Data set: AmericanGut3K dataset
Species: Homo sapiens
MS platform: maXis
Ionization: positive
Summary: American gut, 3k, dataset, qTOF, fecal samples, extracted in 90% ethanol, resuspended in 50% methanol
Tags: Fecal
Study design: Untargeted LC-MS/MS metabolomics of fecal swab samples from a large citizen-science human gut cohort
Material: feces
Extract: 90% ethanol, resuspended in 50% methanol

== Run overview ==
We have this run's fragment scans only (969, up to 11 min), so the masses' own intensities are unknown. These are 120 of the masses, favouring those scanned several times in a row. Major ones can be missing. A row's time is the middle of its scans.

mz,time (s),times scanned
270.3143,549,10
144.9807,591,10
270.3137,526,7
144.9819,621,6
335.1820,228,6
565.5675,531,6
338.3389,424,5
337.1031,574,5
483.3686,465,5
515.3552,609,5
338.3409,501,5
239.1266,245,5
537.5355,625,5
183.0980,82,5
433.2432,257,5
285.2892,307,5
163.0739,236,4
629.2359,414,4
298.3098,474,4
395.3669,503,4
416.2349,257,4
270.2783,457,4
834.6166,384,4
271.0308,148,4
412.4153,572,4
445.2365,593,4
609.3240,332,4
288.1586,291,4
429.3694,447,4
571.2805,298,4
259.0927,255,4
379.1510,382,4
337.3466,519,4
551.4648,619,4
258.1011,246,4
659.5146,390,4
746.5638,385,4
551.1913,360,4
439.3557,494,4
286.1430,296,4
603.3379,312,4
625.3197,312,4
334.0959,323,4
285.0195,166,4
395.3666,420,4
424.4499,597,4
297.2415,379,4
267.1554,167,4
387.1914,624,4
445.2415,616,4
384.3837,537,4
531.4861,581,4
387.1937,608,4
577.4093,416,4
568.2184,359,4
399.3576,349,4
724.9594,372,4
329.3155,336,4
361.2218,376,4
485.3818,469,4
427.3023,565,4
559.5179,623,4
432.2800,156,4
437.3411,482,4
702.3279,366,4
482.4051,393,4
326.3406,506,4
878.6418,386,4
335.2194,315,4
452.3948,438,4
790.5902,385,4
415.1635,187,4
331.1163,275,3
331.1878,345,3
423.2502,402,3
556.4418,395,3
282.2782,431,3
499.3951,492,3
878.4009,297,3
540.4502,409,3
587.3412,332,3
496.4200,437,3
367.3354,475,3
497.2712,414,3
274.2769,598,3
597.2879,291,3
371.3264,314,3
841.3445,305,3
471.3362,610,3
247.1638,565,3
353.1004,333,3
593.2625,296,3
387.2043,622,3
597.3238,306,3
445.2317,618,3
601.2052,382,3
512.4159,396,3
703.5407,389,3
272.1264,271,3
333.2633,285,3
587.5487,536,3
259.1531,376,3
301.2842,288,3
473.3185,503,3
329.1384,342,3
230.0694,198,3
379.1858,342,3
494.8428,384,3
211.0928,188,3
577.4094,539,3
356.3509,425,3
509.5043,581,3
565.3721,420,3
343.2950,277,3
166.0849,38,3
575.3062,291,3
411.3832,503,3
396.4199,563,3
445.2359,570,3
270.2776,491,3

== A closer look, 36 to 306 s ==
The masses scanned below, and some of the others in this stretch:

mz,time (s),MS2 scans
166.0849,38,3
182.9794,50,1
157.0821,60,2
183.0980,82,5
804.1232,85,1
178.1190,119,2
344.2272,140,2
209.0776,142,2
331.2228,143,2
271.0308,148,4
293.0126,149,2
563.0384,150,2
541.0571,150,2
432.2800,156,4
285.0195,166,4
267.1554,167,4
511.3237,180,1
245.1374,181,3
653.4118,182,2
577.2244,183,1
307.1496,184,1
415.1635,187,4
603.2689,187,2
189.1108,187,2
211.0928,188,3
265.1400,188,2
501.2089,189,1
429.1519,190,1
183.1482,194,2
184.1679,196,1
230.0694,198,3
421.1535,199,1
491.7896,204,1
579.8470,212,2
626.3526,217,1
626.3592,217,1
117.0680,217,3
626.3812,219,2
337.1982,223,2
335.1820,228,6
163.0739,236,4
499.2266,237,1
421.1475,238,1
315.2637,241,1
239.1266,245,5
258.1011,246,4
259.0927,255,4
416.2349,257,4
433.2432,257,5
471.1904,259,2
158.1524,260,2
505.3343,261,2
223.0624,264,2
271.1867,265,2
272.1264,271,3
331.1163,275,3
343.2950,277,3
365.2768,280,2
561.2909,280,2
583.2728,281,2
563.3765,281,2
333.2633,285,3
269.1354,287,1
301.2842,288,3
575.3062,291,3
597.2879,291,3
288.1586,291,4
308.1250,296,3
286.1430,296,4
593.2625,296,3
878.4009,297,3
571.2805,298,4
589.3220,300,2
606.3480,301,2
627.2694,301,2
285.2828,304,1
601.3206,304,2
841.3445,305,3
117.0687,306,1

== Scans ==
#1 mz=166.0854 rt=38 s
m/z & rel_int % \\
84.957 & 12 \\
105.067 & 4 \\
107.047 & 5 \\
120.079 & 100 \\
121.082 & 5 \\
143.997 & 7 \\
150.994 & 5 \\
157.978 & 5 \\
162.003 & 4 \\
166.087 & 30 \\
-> [M+H]+ of C9H11NO2, probably Phenylalanine, NC(Cc1ccccc1)C(=O)O. A better scan would help confirm this. Estimated probability 0.84.
Ranked candidates for C9H11NO2 [M+H]+:
  Phenylalanine, NC(Cc1ccccc1)C(=O)O: 84%
  something else: 16%
Peak formulas, by exact mass:
  120.079 C8H10N+ phenylalanine immonium
  166.087 C9H12NO2+ (precursor)

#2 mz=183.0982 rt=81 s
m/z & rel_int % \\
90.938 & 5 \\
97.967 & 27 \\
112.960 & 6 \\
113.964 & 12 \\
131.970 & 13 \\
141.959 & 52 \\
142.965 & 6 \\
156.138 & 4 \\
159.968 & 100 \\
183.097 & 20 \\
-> Likely inorganic or metal-containing ion. Estimated probability 0.80.

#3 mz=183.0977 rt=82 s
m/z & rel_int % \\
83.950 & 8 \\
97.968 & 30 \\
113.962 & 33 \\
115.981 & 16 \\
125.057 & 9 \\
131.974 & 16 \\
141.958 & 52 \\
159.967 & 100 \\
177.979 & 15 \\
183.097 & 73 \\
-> Likely inorganic or metal-containing ion. Estimated probability 0.80.

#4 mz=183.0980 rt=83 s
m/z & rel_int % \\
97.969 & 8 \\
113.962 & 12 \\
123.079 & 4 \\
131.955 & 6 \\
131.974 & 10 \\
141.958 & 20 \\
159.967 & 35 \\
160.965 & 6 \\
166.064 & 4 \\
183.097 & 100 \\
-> Likely inorganic or metal-containing ion. Estimated probability 0.80.

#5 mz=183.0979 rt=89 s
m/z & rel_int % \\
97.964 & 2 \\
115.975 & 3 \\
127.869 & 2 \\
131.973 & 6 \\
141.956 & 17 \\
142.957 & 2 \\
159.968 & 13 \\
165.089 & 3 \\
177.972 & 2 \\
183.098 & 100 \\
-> Likely inorganic or metal-containing ion. Estimated probability 0.80.

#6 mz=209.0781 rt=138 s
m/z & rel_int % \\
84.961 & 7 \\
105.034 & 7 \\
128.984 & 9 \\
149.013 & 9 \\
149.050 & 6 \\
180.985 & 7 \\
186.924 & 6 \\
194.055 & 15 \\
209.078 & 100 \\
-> Tentative composition C9H14NaO4+. This ion alone may not settle the call.

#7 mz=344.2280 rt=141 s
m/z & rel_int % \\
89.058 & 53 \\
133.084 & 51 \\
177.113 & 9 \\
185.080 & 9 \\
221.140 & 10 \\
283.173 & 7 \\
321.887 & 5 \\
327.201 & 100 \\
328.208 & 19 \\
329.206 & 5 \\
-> Ion formula C14H34NO8+; adduct and structure open. A better scan would help confirm this.

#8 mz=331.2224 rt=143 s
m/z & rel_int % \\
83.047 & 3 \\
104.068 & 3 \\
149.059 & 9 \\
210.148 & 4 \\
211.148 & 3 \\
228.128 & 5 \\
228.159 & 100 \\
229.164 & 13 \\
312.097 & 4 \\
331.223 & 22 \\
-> C16H31N2O5+; most likely C16H30N2O5 as [M+H]+. No structure assigned. Estimated probability 0.84. Class: Carboxylic acids and derivatives. A better scan would help confirm this.
Peak formulas, by exact mass:
  149.059 C9H9O2+
  228.159 C12H22NO3+ (C4H9NO2 lost)
  331.223 C16H31N2O5+ (precursor)

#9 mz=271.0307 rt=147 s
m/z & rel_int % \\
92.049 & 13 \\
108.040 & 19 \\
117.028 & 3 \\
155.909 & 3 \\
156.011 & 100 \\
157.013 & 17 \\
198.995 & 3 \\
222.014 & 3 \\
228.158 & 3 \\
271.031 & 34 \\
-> [M+H]+ of C9H10N4O2S2; best candidate, uncertain: sulfamethizole, Cc1nnc(NS(=O)(=O)c2ccc(N)cc2)s1. A better scan would help confirm this. Estimated probability 0.62.
Ranked candidates for C9H10N4O2S2 [M+H]+:
  sulfamethizole, Cc1nnc(NS(=O)(=O)c2ccc(N)cc2)s1: 62%
  something else: 38%
Peak formulas, by exact mass:
  92.049 C6H6N+ (C3H5N3O2S2 lost)
  156.011 C6H6NO2S+ (C3H5N3S lost)
  271.031 C9H11N4O2S2+ (precursor)

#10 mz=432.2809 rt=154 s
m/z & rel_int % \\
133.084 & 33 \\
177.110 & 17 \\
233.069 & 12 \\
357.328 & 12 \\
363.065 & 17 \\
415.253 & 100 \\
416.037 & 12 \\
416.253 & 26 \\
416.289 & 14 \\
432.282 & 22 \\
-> Tentative composition C18H42NO10+. This ion alone may not settle the call.

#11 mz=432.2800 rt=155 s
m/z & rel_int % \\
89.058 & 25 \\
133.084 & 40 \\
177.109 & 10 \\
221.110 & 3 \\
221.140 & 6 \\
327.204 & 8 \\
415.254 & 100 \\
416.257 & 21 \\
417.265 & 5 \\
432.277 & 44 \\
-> [M+NH4]+ of C18H38O10; best candidate, uncertain: Nonaethylene glycol, OCCOCCOCCOCCOCCOCCOCCOCCOCCO. This ion alone may not settle the call. Estimated probability 0.55.
Peak formulas, by exact mass:
  415.254 C18H39O10+ (NH3 lost)
  432.277 C18H42NO10+ (precursor)

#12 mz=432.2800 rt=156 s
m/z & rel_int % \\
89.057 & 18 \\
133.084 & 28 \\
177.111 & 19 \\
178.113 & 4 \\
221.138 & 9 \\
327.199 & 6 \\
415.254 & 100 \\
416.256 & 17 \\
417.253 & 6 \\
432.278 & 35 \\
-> [M+NH4]+ of C18H38O10; best candidate, uncertain: Nonaethylene glycol, OCCOCCOCCOCCOCCOCCOCCOCCOCCO. This ion alone may not settle the call. Estimated probability 0.55.
Peak formulas, by exact mass:
  177.111 C8H17O4+
  221.138 C10H21O5+
  327.199 C14H31O8+ (C4H11NO2 lost)
  415.254 C18H39O10+ (NH3 lost)
  432.278 C18H42NO10+ (precursor)

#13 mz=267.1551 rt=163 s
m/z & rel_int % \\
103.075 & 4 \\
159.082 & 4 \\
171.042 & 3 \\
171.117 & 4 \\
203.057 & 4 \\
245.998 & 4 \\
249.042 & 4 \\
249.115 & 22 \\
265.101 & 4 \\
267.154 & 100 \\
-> Fragments with one fitting formula: 103.075 C5H11O2+.

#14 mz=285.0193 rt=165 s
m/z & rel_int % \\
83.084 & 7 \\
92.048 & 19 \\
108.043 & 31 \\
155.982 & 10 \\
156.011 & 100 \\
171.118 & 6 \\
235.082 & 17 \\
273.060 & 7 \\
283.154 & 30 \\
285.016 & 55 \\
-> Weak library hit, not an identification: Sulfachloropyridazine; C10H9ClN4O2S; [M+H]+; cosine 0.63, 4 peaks.

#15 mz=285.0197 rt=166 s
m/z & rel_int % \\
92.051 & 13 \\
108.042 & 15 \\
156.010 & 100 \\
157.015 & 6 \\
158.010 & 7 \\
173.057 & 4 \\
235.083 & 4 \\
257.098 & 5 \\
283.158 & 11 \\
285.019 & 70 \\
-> [M+H]+ of C10H9ClN4O2S; probably Sulfachloropyridazine, Nc1ccc(S(=O)(=O)Nc2ccc(Cl)nn2)cc1 or a near isomer. A better scan would help confirm this. Estimated probability 0.81.
Peak formulas, by exact mass:
  108.042 C4H4N4+•
  156.010 C6H6NO2S+ (C4H4ClN3 lost)
  158.010 C5H5ClN3O+ (C5H5NOS lost)
  285.019 C10H10ClN4O2S+ (precursor)

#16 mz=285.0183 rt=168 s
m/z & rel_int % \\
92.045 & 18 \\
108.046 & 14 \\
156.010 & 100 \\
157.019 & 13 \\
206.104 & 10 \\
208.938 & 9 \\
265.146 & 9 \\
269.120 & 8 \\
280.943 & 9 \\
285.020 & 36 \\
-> Unknown.

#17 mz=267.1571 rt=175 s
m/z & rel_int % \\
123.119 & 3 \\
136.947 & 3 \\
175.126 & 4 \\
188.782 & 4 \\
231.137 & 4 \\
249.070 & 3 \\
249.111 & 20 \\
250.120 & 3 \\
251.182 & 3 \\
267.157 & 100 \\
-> Tentative composition C13H24NaO4+. A better scan would help confirm this.

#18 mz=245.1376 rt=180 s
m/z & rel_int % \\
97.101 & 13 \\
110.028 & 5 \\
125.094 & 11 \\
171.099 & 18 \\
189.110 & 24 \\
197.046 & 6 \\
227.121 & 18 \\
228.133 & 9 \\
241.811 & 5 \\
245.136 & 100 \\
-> Ion formula C12H21O5+; adduct and structure open. A better scan would help confirm this.

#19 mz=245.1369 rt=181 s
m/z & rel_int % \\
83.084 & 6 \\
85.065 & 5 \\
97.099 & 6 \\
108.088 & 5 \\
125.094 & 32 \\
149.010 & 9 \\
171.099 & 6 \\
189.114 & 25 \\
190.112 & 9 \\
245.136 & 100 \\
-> Ion formula C12H21O5+; adduct and structure open. A better scan would help confirm this.

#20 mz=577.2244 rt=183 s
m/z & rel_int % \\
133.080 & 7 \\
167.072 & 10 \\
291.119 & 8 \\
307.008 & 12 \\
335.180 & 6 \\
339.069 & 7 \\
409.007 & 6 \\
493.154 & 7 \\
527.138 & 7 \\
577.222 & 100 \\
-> Tentative composition C27H38NaO12+. This ion alone may not settle the call.

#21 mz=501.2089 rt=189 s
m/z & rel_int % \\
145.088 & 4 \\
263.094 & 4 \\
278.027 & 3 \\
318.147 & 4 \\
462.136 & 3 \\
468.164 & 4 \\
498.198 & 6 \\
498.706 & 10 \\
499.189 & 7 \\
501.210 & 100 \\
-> Ion formula C25H34NaO9+; adduct and structure open. This ion alone may not settle the call.

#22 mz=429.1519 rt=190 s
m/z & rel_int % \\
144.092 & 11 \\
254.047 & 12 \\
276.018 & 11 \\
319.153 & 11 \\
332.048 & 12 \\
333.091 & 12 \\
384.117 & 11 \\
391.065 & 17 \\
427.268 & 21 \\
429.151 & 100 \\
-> Tentative composition C22H26ClN4OS+. A better scan would help confirm this.

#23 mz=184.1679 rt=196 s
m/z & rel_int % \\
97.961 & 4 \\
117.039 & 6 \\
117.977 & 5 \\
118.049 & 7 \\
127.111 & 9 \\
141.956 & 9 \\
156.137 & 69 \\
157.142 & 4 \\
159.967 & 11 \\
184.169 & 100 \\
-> Neutral losses: C2H4 to 156.137.

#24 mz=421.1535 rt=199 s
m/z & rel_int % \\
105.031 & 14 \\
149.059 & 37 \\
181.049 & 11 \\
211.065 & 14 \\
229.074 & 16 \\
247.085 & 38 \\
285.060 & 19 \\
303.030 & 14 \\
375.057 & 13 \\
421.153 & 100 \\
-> Formula candidates: C19H25N4O5S+, score 0.08.

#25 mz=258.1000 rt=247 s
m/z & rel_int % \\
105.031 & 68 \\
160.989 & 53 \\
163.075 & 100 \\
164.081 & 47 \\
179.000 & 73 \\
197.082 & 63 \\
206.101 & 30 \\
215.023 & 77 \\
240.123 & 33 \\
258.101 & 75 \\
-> Not annotated.

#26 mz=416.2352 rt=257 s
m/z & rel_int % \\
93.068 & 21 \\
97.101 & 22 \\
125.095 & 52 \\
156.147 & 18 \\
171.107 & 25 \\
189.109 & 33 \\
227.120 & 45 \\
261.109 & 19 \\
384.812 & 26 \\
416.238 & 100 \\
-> Fragments with one fitting formula: 97.101 C7H13+.

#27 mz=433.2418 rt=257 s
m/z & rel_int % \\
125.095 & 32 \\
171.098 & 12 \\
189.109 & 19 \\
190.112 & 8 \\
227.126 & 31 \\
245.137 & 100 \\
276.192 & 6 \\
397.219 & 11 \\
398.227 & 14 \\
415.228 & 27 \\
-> Tentative composition C21H37O9+.
Peak formulas, by exact mass:
  125.095 C8H13O+
  245.137 C12H21O5+ (C9H16O4 lost)
  397.219 C21H33O7+ (2 H2O lost)
  398.227 C21H34O7+•

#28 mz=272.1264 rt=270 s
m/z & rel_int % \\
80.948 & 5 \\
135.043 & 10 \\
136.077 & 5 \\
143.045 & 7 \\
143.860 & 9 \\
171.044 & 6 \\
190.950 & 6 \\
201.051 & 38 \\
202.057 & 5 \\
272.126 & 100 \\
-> Tentative composition C16H18NO3+.

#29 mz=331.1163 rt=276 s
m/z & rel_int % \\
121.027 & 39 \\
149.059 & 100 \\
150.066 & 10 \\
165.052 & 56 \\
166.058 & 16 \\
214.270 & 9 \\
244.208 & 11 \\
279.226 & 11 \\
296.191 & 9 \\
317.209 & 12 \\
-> Tentative composition C18H19O6+. A better scan would help confirm this.

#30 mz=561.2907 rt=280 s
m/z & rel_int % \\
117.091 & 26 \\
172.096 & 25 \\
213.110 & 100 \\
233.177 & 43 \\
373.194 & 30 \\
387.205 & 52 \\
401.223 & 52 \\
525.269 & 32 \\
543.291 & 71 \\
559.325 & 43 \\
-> Neutral losses: 2 H2O to 525.269. Fragments with one fitting formula: 117.091 C6H13O2+.

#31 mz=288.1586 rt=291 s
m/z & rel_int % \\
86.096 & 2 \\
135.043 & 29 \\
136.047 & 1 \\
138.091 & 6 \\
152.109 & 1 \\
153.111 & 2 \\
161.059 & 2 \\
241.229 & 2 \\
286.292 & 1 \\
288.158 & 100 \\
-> [M+H]+, C17H21NO3, O=C(C=CCCc1ccc2c(c1)OCO2)N1CCCCC1, Piperanine [level 2].
Peak formulas, by exact mass:
  86.096 C5H12N+ (*N1CCCCC1)
  138.091 C8H12NO+ (*C=CC(=O)N1CCCCC1)
  161.059 C10H9O2+ (C7H13NO lost)
  288.158 C17H22NO3+ (precursor)

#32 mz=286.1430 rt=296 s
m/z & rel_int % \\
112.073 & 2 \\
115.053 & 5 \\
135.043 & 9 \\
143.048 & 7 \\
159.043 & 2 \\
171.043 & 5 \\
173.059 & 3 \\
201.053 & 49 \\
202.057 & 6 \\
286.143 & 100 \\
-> Level 2: Piperine | C17H19NO3 | [M+H]+ | O=C(C=CC=Cc1ccc2c(c1)OCO2)N1CCCCC1.
Peak formulas, by exact mass:
  135.043 C8H7O2+ (C9H13NO lost)
  159.043 C10H7O2+ (C7H13NO lost)
  171.043 C11H7O2+ (C6H13NO lost)
  173.059 C11H9O2+ (*C=CC=Cc1ccc2c(c1)OCO2)
  201.053 C12H9O3+ (*C(=O)C=CC=Cc1ccc2c(c1)OCO2)
  286.143 C17H20NO3+ (precursor)

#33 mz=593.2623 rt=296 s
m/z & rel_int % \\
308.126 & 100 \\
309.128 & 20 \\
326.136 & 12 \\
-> Appears at about the same time as scan 32, and together they fit one molecule, C17H19NO3, as [M+H]+ there and [2M+Na]+ here. The ion is then C34H38N2NaO6+.

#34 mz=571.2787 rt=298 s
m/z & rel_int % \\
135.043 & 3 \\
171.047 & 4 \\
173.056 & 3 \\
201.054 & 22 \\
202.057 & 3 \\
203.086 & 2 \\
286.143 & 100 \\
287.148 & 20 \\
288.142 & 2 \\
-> Appears at about the same time as scan 32, and the two masses fit one molecule, C17H19NO3, as [M+H]+ there and [2M+H]+ here. So this ion is probably C34H39N2O6+.
Peak formulas, by exact mass:
  201.054 C12H9O3+
  286.143 C17H20NO3+

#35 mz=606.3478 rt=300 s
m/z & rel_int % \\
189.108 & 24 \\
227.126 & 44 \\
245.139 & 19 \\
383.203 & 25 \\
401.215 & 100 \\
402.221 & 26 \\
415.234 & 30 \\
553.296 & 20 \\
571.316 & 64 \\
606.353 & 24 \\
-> Tentative composition C29H52NO12+.
Peak formulas, by exact mass:
  227.126 C12H19O4+
  245.139 C15H19NO2+•
  383.203 C20H31O7+
  401.215 C20H33O8+
  415.234 C21H35O8+ (C8H17NO4 lost)
  553.296 C29H45O10+ (2 H2O + NH3 lost)
  606.353 C29H52NO12+ (precursor)

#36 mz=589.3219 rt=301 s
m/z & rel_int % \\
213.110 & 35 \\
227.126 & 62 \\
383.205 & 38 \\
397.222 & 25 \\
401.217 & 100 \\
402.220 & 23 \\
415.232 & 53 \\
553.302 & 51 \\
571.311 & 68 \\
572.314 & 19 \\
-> Tentative composition C29H49O12+.
Peak formulas, by exact mass:
  213.110 C11H17O4+
  227.126 C12H19O4+
  383.205 C20H31O7+
  397.222 C21H33O7+ (C8H16O5 lost)
  401.217 C20H33O8+ (C9H16O4 lost)
  415.232 C21H35O8+ (C8H14O4 lost)
  553.302 C29H45O10+ (2 H2O lost)
  571.311 C29H47O11+ (H2O lost)

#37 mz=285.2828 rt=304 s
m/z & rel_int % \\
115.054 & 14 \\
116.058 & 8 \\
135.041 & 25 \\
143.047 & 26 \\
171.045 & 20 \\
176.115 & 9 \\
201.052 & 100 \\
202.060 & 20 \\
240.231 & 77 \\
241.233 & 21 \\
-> Not annotated.

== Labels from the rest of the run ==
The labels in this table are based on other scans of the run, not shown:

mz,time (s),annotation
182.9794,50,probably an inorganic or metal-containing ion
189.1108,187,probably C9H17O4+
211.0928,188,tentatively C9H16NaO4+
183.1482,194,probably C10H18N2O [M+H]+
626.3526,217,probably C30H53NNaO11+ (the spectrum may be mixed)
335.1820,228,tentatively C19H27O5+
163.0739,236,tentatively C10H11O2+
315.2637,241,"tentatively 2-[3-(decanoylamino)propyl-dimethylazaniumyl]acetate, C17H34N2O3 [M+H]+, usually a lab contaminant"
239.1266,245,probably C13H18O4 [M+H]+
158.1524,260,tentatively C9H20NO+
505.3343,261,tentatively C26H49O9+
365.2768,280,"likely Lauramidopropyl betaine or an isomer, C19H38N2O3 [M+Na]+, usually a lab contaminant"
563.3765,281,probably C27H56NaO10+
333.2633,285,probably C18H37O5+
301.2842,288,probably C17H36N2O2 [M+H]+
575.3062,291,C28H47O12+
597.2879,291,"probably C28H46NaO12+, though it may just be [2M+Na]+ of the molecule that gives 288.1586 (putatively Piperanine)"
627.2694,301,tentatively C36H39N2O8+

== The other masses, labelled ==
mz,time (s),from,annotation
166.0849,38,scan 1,"likely Phenylalanine, C9H11NO2 [M+H]+"
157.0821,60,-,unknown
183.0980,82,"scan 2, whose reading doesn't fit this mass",unknown
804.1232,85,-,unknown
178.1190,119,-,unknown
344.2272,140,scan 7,probably C14H34NO8+
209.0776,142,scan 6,tentatively C9H14NaO4+
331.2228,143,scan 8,probably C16H30N2O5 [M+H]+
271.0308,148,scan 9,"tentatively sulfamethizole, C9H10N4O2S2 [M+H]+, often an added standard"
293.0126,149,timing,"probably [M+Na]+ of the molecule that gives 271.0308 (tentatively sulfamethizole), often an added standard"
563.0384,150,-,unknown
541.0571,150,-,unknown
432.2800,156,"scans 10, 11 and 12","tentatively Nonaethylene glycol, C18H38O10 [M+NH4]+, usually a lab contaminant"
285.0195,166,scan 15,"likely Sulfachloropyridazine or an isomer, C10H9ClN4O2S [M+H]+, often an added standard"
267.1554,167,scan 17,tentatively C13H24NaO4+
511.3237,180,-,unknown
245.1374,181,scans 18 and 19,probably C12H21O5+
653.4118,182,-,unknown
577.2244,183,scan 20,tentatively C27H38NaO12+
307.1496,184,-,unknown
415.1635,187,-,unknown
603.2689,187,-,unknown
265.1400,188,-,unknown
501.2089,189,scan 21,probably C25H34NaO9+
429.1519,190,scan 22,tentatively C22H26ClN4OS+
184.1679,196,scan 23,unknown
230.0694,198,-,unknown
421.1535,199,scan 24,unknown
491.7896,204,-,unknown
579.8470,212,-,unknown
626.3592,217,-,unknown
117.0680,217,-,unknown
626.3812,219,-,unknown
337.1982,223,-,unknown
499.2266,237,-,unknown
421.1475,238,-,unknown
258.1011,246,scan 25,unknown
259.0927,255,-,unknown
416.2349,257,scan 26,unknown
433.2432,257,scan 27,tentatively C21H37O9+
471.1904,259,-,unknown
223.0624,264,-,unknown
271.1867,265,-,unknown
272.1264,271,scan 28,tentatively C16H18NO3+
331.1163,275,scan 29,tentatively C18H19O6+
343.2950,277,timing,"probably [M+H]+ of the molecule that gives 365.2768 (likely Lauramidopropyl betaine or an isomer), usually a lab contaminant"
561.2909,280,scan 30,unknown
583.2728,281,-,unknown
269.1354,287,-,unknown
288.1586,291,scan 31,"putatively Piperanine, C17H21NO3 [M+H]+"
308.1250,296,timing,probably [M+Na]+ of the molecule that gives 286.1430 (putatively Piperine)
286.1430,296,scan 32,"putatively Piperine, C17H19NO3 [M+H]+"
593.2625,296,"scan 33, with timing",probably [2M+Na]+ of the molecule that gives 286.1430 (putatively Piperine)
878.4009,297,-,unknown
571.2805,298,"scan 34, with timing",probably [2M+H]+ of the molecule that gives 286.1430 (putatively Piperine)
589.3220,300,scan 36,tentatively C29H49O12+
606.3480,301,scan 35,tentatively C29H52NO12+
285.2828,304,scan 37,unknown
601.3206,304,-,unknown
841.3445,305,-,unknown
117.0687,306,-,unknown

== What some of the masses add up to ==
- At 148 s, 2 masses probably come from one molecule, tentatively sulfamethizole (C9H10N4O2S2), often an added standard: 271.0308 [M+H]+ and 293.0126 [M+Na]+.
- At 280 s, 2 masses probably come from one molecule, likely Lauramidopropyl betaine or an isomer (C19H38N2O3), usually a lab contaminant: 365.2768 [M+Na]+ and 343.2950 [M+H]+.
- At 296 s, 4 masses probably come from one molecule, putatively Piperine (C17H19NO3): 286.1430 [M+H]+, 308.1250 [M+Na]+, 571.2805 [2M+H]+ and 593.2625 [2M+Na]+.